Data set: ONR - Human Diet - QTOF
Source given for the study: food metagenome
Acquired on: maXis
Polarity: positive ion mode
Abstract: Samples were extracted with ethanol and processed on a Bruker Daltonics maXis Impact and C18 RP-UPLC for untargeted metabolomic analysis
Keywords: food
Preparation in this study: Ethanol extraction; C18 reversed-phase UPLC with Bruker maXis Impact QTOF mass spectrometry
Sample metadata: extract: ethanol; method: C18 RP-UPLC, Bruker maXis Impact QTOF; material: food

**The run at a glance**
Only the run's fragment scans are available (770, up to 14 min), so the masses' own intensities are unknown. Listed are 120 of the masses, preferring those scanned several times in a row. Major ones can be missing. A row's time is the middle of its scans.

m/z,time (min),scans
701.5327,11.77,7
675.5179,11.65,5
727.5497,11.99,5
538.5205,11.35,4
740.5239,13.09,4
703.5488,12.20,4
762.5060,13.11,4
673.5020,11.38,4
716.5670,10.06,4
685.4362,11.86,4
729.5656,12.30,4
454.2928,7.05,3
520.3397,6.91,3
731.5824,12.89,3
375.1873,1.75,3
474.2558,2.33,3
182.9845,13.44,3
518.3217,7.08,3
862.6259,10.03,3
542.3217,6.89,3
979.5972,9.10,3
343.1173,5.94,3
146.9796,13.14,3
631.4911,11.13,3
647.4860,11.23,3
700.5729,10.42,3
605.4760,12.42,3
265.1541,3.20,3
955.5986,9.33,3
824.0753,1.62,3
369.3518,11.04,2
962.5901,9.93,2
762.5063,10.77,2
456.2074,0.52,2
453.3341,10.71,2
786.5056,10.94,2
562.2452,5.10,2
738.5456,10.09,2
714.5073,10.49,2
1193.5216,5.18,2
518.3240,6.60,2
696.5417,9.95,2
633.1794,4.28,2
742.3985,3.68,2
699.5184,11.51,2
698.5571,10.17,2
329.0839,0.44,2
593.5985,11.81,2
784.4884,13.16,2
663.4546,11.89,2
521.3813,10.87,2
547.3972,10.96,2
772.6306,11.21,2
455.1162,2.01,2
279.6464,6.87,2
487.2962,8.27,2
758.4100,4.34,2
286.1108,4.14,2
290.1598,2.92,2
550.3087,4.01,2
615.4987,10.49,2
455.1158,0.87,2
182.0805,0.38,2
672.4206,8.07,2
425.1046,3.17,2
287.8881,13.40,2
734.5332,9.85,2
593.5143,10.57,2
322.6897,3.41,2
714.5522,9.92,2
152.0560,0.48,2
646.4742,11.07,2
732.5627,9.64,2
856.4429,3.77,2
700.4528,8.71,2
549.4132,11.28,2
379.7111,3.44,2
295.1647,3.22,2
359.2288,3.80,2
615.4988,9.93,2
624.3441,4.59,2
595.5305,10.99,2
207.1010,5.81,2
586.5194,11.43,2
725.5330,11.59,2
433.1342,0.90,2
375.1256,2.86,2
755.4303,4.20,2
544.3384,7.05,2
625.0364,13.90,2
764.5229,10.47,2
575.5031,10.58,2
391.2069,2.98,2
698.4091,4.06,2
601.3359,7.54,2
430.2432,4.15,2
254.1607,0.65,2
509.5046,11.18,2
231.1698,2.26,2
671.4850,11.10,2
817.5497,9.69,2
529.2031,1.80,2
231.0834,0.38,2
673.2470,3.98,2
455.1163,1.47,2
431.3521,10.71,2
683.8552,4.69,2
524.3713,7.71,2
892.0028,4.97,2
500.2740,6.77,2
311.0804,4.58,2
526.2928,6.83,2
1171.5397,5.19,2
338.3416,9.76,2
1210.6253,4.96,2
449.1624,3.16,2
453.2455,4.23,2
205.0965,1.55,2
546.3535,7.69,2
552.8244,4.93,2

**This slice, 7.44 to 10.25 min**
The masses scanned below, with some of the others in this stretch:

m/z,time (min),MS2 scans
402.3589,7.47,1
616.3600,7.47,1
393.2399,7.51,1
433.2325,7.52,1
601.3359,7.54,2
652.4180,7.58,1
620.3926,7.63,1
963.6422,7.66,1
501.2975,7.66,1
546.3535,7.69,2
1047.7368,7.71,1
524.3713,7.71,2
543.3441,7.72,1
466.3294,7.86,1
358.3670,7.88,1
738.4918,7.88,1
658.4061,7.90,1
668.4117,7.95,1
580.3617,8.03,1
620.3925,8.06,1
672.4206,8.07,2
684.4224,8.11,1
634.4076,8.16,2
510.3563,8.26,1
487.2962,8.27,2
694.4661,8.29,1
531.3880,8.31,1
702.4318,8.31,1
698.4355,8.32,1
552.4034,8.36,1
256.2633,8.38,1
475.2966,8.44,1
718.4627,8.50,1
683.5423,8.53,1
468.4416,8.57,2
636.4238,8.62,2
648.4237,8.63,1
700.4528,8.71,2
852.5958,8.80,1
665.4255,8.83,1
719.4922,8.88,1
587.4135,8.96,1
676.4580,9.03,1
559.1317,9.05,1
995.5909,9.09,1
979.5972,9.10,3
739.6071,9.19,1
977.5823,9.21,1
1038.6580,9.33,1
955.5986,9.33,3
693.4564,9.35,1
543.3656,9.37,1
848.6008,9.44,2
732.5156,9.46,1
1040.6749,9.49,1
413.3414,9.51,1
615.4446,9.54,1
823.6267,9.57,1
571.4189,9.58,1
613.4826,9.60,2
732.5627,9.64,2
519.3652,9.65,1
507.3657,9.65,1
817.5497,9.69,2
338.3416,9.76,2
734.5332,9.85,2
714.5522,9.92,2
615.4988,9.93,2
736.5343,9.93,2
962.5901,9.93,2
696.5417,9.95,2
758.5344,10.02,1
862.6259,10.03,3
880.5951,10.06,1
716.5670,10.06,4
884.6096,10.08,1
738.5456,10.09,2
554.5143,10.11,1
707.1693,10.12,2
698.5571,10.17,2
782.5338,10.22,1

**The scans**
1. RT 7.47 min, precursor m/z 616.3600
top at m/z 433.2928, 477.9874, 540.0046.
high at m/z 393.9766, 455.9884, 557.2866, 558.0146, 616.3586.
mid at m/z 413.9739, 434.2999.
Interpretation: The ion is C29H56NNaO9P+. Another ion of the same compound would help confirm this. Some main peaks are unassigned, so the spectrum may be mixed.

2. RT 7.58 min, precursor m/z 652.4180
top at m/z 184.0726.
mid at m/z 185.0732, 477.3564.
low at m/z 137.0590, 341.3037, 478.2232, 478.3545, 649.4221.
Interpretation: A weak lead: PS 26:0, C32H62NO10P, [M+H]+.
Peak assignments: 137.0590 C8H9O2+ | 184.0726 C5H15NO4P+ | 341.3037 C21H41O3+ | 477.3564 C29H49O5+

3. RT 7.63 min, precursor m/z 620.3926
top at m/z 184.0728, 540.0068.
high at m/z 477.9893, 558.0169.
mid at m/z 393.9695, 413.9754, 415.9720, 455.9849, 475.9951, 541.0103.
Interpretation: Best ion formula, uncertain: C31H59NO9P+. Some main peaks are unassigned, so the spectrum may be mixed.

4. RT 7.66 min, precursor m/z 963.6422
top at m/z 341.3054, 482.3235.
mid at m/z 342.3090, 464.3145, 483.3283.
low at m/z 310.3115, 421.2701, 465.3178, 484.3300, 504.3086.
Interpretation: The ion is C46H97N2O14P2+. Likely class: Glycerophospholipids.
Peak assignments: 464.3145 C30H42NO3+

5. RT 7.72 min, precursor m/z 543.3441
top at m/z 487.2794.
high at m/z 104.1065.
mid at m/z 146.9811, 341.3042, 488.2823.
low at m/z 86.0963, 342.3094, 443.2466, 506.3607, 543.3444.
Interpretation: Neutral losses: C4H8 to 487.2794. Low-mass fragments fit 104.1065 C5H14NO+. Often a marker: 104.1065 (choline); isomers are possible.

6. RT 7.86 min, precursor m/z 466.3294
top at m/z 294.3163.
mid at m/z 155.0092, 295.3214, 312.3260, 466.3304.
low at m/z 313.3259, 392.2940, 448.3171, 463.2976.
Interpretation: The ion is C23H49NO6P+. This scan alone may not settle the call.

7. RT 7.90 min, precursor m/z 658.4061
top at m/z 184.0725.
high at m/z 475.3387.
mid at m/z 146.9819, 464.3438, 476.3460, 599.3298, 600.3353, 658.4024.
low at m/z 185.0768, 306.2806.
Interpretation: Best ion formula, uncertain: C34H61NO9P+. Another ion of the same compound would help confirm this.
Peak assignments: 184.0725 C5H15NO4P+ | 475.3387 C29H47O5+ | 476.3460 C25H51NO5P+ | 599.3298 C31H52O9P+ (C3H9N lost) | 658.4024 C34H61NO9P+ (precursor)

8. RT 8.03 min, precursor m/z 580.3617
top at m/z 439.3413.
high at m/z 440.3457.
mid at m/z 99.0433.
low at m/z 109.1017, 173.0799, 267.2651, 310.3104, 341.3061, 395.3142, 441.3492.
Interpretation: The ion is C28H55NO9P+. Likely class: Glycerophospholipids.
Peak assignments: 99.0433 C5H7O2+ | 109.1017 C8H13+ | 173.0799 C8H13O4+ | 310.3104 C20H40NO+ | 395.3142 C24H43O4+ | 439.3413 C26H47O5+

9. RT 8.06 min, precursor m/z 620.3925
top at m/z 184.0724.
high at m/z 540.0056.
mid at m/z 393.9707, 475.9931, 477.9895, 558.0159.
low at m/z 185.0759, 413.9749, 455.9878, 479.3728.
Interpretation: Best ion formula, uncertain: C31H59NO9P+. Some main peaks are unassigned, so the spectrum may be mixed.

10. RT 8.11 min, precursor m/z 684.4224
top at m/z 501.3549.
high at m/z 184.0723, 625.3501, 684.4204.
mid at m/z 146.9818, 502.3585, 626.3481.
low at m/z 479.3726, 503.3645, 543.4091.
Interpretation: Best ion formula, uncertain: C34H64NNaO9P+. Another ion of the same compound would help confirm this.
Peak assignments: 146.9818 C2H5NaO4P+ | 479.3726 C29H51O5+ | 684.4204 C34H64NNaO9P+ (precursor)

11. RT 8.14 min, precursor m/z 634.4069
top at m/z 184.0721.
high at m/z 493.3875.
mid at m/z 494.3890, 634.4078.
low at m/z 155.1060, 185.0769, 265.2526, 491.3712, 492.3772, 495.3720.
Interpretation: Best ion formula, uncertain: C32H61NO9P+. Likely class: Glycerophospholipids.
Peak assignments: 184.0721 C5H15NO4P+ | 491.3712 C30H51O5+ | 493.3875 C30H53O5+ | 634.4078 C32H61NO9P+ (precursor)

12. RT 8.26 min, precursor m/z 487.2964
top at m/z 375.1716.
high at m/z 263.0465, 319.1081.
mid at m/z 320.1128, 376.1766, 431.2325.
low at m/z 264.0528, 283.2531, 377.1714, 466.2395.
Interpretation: Tentatively CC(C)(C)c1cc2c(c(C(C)(C)C)c1)OP(=O)(O)Oc1c(cc(C(C)(C)C)cc1C(C)(C)C)C2 (C29H43O4P, [M+H]+). Likely class: Organic phosphoric acids and derivatives.
Chance of each structure for C29H43O4P [M+H]+: CC(C)(C)c1cc2c(c(C(C)(C)C)c1)OP(=O)(O)Oc1c(cc(C(C)(C)C)cc1C(C)(C)C)C2: 53% | CC(C)(C)c1ccc2c(C(C)(C)C)c1Cc1c(C(C)(C)C)ccc(c1C(C)(C)C)OP(=O)(O)O2: 4% | COP1(=O)Oc2c(cc(C(C)(C)C)cc2C(C)(C)C)-c2cc(C(C)(C)C)cc(C(C)(C)C)c2O1: 4% | CC(C)(C)c1cc2c(c(C(C)(C)C)c1)Cc1c(cc(C(C)(C)C)cc1C(C)(C)C)OP(=O)(O)O2: 4% | something else: 35%
Peak assignments: 263.0465 C13H12O4P+ | 319.1081 C17H20O4P+ | 375.1716 C21H28O4P+ | 431.2325 C25H36O4P+ (C4H8 lost)

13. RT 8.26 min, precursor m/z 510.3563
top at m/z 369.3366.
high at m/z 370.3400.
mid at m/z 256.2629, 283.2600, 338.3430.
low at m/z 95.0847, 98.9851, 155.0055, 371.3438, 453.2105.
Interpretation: Fragments are those of a lysophosphatidylethanolamine. Mass fits LPE 20:0, C25H52NO7P, as [M+H]+. Branching and the place of the chain on the backbone are not determined.
Peak assignments: 95.0847 C7H11+ | 256.2629 C16H34NO+ | 369.3366 C23H45O3+

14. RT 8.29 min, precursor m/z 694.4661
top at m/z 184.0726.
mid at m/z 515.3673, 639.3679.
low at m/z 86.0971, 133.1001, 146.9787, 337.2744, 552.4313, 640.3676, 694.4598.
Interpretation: Likely the lipid PC 27:1;O2 (C35H68NO10P, [M+H]+).
Peak assignments: 133.1001 C10H13+ | 184.0726 C5H15NO4P+ | 515.3673 C25H56O8P+ | 694.4598 C35H69NO10P+ (precursor)

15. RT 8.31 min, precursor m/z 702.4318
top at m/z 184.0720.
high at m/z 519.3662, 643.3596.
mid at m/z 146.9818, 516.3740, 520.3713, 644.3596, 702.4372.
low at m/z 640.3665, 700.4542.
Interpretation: The ion is C34H66NNaO10P+. Likely class: Glycerophospholipids.
Peak assignments: 146.9818 C2H5NaO4P+ | 519.3662 C31H51O6+ | 702.4372 C34H66NNaO10P+ (precursor)

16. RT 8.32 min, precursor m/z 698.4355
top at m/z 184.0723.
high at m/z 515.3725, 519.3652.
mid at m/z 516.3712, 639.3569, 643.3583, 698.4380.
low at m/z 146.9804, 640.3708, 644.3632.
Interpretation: The ion is C35H66NNaO9P+. Likely class: Glycerophospholipids.
Peak assignments: 146.9804 C2H5NaO4P+ | 515.3725 C32H51O5+ | 698.4380 C35H66NNaO9P+ (precursor)

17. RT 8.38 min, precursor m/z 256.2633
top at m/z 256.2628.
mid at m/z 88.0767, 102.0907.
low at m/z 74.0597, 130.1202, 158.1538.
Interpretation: Ion C16H34NO+, likely [M+H]+ of C16H33NO; structure open.
Peak assignments: 74.0597 C3H8NO+ | 102.0907 C5H12NO+ | 158.1538 C9H20NO+ (C7H14 lost) | 256.2628 C16H34NO+ (precursor)

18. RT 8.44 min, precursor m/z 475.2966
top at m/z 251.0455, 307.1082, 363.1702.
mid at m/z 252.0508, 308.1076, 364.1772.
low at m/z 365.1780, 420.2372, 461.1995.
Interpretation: Ion C28H44O4P+, likely [M+H]+ of C28H43O4P; structure open. Likely class: Organic phosphoric acids and derivatives.
Peak assignments: 251.0455 C12H12O4P+ | 307.1082 C16H20O4P+ | 363.1702 C20H28O4P+ | 364.1772 C20H29O4P+•

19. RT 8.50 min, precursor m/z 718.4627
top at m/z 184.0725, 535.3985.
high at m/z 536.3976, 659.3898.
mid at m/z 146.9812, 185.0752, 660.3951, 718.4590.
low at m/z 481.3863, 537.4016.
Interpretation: Best ion formula, uncertain: C35H70NNaO10P+. Likely class: Glycerophospholipids.
Peak assignments: 146.9812 C2H5NaO4P+ | 535.3985 C32H55O6+ | 659.3898 C32H61NaO10P+ (C3H9N lost) | 718.4590 C35H70NNaO10P+ (precursor)

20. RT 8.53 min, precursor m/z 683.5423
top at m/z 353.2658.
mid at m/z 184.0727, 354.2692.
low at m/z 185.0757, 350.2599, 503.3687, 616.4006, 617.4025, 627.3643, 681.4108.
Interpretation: The ion is C38H76NaO8+.

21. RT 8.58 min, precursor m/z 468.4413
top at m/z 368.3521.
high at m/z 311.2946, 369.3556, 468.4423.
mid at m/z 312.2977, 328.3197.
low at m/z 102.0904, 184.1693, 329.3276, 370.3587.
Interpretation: [M+H]+ of C29H57NO3; a weak lead is CCCCCCCCCCCCCCCCCC(=O)OCCN1C(C)(C)CC(O)CC1(C)C or something close to it. Likely class: Fatty Acyls.
Peak assignments: 102.0904 C5H12NO+ | 184.1693 C11H22NO+ | 311.2946 C20H39O2+ | 328.3197 C20H42NO2+ | 368.3521 C23H46NO2+ | 468.4423 C29H58NO3+ (precursor)

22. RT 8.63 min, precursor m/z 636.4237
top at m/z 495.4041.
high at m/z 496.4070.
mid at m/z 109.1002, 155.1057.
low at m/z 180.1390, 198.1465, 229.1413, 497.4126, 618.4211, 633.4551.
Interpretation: Neutral losses: C2H8NO4P to 495.4041. Low-mass fragments fit 109.1002 C8H13+.

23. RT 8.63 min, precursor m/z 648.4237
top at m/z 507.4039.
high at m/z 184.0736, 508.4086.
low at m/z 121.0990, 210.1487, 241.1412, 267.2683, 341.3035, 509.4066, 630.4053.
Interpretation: The ion is C33H63NO9P+. Likely class: Glycerophospholipids.
Peak assignments: 184.0736 C5H15NO4P+ | 210.1487 C12H20NO2+ | 267.2683 C18H35O+ | 341.3035 C21H41O3+ | 507.4039 C31H55O5+

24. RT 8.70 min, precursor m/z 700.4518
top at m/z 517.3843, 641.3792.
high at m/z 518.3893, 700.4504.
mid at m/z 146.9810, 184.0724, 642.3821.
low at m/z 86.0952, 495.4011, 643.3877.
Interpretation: Ion C35H68NNaO9P+, likely [M+Na]+ of C35H68NO9P; structure open. Likely class: Glycerophospholipids.
Peak assignments: 86.0952 C5H12N+ | 146.9810 C2H5NaO4P+ | 641.3792 C32H59NaO9P+ (C3H9N lost) | 700.4504 C35H68NNaO9P+ (precursor)

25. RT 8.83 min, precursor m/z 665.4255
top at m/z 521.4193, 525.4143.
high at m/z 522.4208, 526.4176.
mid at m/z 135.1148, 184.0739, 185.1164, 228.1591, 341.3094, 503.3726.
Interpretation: Neutral losses: C6H10O5 to 503.3726.

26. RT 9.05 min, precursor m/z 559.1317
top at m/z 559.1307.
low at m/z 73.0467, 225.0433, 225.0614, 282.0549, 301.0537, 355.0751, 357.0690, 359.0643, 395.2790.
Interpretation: Reads as siloxane background ion. This scan alone may not settle the call.

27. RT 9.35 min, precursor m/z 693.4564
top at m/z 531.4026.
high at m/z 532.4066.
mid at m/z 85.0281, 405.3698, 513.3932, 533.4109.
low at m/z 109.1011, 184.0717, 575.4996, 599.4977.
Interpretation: Neutral losses: C6H10O5 to 531.4026, C6H12O6 to 513.3932. Low-mass fragments fit 109.1011 C8H13+, 85.0281 C4H5O2+.

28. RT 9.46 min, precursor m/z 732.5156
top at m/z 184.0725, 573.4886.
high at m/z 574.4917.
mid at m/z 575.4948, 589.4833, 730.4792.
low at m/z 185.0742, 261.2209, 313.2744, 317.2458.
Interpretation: Best ion formula, uncertain: C39H75NO9P+.
Peak assignments: 184.0725 C5H15NO4P+ | 261.2209 C18H29O+ | 317.2458 C21H33O2+

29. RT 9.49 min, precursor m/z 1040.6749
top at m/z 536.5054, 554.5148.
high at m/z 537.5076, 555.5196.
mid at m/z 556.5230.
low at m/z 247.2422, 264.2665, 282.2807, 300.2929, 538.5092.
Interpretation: Best ion formula, uncertain: C52H98NO19+. Some main peaks are unassigned, so the spectrum may be mixed.

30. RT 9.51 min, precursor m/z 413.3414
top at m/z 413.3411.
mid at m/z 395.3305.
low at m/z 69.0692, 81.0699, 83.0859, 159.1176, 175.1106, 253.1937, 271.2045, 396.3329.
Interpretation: Ion C28H45O2+, likely [M+H]+ of C28H44O2; structure open. Likely class: Steroids and steroid derivatives.
Peak assignments: 69.0692 C5H9+ | 81.0699 C6H9+ | 83.0859 C6H11+ | 175.1106 C12H15O+ | 253.1937 C19H25+ | 271.2045 C19H27O+ | 395.3305 C28H43O+ (H2O lost) | 413.3411 C28H45O2+ (precursor)

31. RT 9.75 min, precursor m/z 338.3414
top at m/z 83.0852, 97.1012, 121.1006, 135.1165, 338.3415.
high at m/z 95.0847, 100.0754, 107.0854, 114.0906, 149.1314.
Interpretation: Ion C22H44NO+, likely [M+H]+ of C22H43NO; structure open. Likely class: Fatty Acyls.
Peak assignments: 83.0852 C6H11+ | 95.0847 C7H11+ | 97.1012 C7H13+ | 100.0754 C5H10NO+ | 107.0854 C8H11+ | 114.0906 C6H12NO+ | 121.1006 C9H13+ | 135.1165 C10H15+ | 149.1314 C11H17+ | 338.3415 C22H44NO+ (precursor)

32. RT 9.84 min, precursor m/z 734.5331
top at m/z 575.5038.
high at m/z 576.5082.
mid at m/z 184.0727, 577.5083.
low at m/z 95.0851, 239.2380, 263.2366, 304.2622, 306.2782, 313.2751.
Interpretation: A weak lead: PS O-33:1, C39H76NO9P, [M+H]+.
Peak assignments: 95.0851 C7H11+ | 184.0727 C5H15NO4P+ | 263.2366 C18H31O+ | 304.2622 C20H34NO+ | 306.2782 C20H36NO+ | 575.5038 C37H67O4+

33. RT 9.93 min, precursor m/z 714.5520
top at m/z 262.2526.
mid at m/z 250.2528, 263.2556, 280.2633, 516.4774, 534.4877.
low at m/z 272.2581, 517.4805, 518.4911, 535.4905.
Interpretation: A weak lead: HexCer 34:2;O3, C40H75NO9, [M+H]+.
Peak assignments: 250.2528 C17H32N+ | 262.2526 C18H32N+ | 272.2581 C16H34NO2+ | 280.2633 C18H34NO+ | 516.4774 C34H62NO2+ | 518.4911 C34H64NO2+ | 534.4877 C34H64NO3+

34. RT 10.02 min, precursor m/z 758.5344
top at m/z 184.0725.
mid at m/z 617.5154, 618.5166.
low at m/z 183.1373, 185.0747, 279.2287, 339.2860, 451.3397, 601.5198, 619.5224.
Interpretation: Best ion formula, uncertain: C41H77NO9P+. Likely class: Glycerophospholipids.
Peak assignments: 184.0725 C5H15NO4P+

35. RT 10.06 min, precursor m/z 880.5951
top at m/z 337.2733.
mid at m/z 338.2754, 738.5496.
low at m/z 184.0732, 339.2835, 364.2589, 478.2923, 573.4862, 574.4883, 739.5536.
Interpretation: A weak lead: PI 36:2, C45H83O13P, [M+NH4]+.
Peak assignments: 184.0732 C5H15NO4P+ | 337.2733 C21H37O3+ | 364.2589 C18H39NO4P+ | 738.5496 C42H76NO9+

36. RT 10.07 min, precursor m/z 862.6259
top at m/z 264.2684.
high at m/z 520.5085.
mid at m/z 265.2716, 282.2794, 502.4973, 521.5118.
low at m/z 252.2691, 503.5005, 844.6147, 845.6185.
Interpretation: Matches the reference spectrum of Hex2Cer 18:1;O2/16:0: C46H87NO13, ion [M+H]+. Compound class: dihexosylceramide.
Peak assignments: 264.2684 C18H34N+ | 282.2794 C18H36NO+ | 502.4973 C34H64NO+ | 520.5085 C34H66NO2+ | 844.6147 C46H86NO12+ (H2O lost)

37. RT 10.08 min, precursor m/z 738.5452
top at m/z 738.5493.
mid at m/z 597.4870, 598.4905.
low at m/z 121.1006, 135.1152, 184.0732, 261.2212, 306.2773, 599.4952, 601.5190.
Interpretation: Formula candidates: C42H77NO7P+ 0.36.

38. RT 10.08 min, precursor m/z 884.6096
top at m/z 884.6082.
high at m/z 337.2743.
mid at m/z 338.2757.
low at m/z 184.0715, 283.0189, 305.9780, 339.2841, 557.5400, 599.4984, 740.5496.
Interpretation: Appears at about the same time as scan 36, and together they fit one molecule, C46H87NO13, as [M+H]+ there and [M+Na]+ here. Likely the lipid Hex2Cer 34:1;O2 (C46H87NO13, [M+Na]+). Another ion of the same compound would help confirm this.
Peak assignments: 339.2841 C19H40NaO3+ | 599.4984 C37H68NaO4+ | 740.5496 C38H78NO12+ | 884.6082 C46H87NNaO13+ (precursor)

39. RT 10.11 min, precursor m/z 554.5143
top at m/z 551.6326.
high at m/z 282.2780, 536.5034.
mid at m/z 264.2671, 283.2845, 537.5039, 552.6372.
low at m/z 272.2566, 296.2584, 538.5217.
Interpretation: The ion is C34H68NO4+. Some main peaks are unassigned, so the spectrum may be mixed.

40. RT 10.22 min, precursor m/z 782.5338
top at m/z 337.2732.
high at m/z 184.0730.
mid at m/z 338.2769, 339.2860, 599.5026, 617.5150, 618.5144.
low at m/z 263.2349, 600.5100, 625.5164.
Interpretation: Best ion formula, uncertain: C43H77NO9P+. Likely class: Glycerophospholipids.
Peak assignments: 184.0730 C5H15NO4P+ | 263.2349 C18H31O+ | 337.2732 C21H37O3+ | 599.5026 C39H67O4+

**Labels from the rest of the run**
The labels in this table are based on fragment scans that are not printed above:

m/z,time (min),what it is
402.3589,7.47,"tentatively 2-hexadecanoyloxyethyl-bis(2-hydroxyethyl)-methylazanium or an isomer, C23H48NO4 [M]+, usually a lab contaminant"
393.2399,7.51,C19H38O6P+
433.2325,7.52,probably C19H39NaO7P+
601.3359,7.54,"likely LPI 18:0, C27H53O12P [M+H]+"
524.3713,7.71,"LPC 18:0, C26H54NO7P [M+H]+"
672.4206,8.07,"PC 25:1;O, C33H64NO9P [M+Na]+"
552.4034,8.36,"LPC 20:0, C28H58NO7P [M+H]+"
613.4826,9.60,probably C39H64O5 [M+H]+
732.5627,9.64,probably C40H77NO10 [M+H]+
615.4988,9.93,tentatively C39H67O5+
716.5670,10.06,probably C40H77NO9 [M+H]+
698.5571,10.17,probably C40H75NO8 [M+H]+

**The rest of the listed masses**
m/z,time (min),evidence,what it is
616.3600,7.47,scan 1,probably C29H56NNaO9P+ (the spectrum may be mixed)
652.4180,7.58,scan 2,"tentatively PS 26:0, C32H62NO10P [M+H]+"
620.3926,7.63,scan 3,tentatively C31H59NO9P+ (the spectrum may be mixed)
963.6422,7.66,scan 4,C46H97N2O14P2+
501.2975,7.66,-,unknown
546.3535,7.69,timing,probably [M+Na]+ of the molecule that gives 524.3713 (LPC 18:0)
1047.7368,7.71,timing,probably [2M+H]+ of the molecule that gives 524.3713 (LPC 18:0)
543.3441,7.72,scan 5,unknown
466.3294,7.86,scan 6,probably C23H49NO6P+
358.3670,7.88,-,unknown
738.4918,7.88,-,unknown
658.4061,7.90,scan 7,tentatively C34H61NO9P+
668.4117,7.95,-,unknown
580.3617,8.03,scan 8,C28H55NO9P+
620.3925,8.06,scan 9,tentatively C31H59NO9P+ (the spectrum may be mixed)
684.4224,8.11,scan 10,tentatively C34H64NNaO9P+
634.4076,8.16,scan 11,tentatively C32H61NO9P+
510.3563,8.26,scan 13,"LPE 20:0, C25H52NO7P [M+H]+"
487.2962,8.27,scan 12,"tentatively CC(C)(C)c1cc2c(c(C(C)(C)C)c1)OP(=O)(O)Oc1c(cc(C(C)(C)C)cc1C(C)(C)C)C2, C29H43O4P [M+H]+, usually a lab contaminant"
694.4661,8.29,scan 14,"likely PC 27:1;O2, C35H68NO10P [M+H]+"
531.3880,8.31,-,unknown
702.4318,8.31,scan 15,C34H66NNaO10P+
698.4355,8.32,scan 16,C35H66NNaO9P+
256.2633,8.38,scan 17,probably C16H33NO [M+H]+
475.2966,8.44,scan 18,probably C28H43O4P [M+H]+
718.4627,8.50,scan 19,tentatively C35H70NNaO10P+
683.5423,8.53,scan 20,C38H76NaO8+
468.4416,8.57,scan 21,"tentatively CCCCCCCCCCCCCCCCCC(=O)OCCN1C(C)(C)CC(O)CC1(C)C or an isomer, C29H57NO3 [M+H]+, usually a lab contaminant"
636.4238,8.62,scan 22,unknown
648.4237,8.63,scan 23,C33H63NO9P+
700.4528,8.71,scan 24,probably C35H68NO9P [M+Na]+
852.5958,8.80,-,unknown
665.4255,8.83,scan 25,unknown
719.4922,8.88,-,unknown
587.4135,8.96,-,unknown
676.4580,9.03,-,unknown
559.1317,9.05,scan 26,probably a siloxane background ion
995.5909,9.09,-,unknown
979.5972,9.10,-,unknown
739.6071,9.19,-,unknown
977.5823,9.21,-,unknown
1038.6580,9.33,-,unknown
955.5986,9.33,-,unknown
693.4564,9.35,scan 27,unknown
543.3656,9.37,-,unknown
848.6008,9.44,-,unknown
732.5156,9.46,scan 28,tentatively C39H75NO9P+
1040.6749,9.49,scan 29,tentatively C52H98NO19+ (the spectrum may be mixed)
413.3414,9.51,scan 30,probably C28H44O2 [M+H]+
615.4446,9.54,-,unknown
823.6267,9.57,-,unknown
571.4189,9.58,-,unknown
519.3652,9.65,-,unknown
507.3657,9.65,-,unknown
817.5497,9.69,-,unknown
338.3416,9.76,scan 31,probably C22H43NO [M+H]+
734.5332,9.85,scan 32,"tentatively PS O-33:1, C39H76NO9P [M+H]+"
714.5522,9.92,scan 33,"tentatively HexCer 34:2;O3, C40H75NO9 [M+H]+"
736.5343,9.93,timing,probably [M+Na]+ of the molecule that gives 714.5522 (tentatively HexCer 34:2;O3)
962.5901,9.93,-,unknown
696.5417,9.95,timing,probably [M+H-H2O]+ of the molecule that gives 714.5522 (tentatively HexCer 34:2;O3)
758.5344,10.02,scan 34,tentatively C41H77NO9P+
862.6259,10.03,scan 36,"putatively Hex2Cer 18:1;O2/16:0, C46H87NO13 [M+H]+"
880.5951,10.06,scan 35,"tentatively PI 36:2, C45H83O13P [M+NH4]+"
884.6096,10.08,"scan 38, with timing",probably [M+Na]+ of the molecule that gives 862.6259 (putatively Hex2Cer 18:1;O2/16:0)
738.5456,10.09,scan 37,unknown
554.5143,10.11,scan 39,probably C34H68NO4+ (the spectrum may be mixed)
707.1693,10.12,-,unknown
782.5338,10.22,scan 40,tentatively C43H77NO9P+

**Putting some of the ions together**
- At 7.71 min, 3 masses probably come from one molecule, LPC 18:0 (C26H54NO7P): 524.3713 [M+H]+, 546.3535 [M+Na]+ and 1047.7368 [2M+H]+.
- At 9.92 min, 3 masses probably come from one molecule, tentatively HexCer 34:2;O3 (C40H75NO9): 714.5522 [M+H]+, 736.5343 [M+Na]+ and 696.5417 [M+H-H2O]+.
- At 10.03 min, 2 masses probably come from one molecule, putatively Hex2Cer 18:1;O2/16:0 (C46H87NO13): 862.6259 [M+H]+ and 884.6096 [M+Na]+.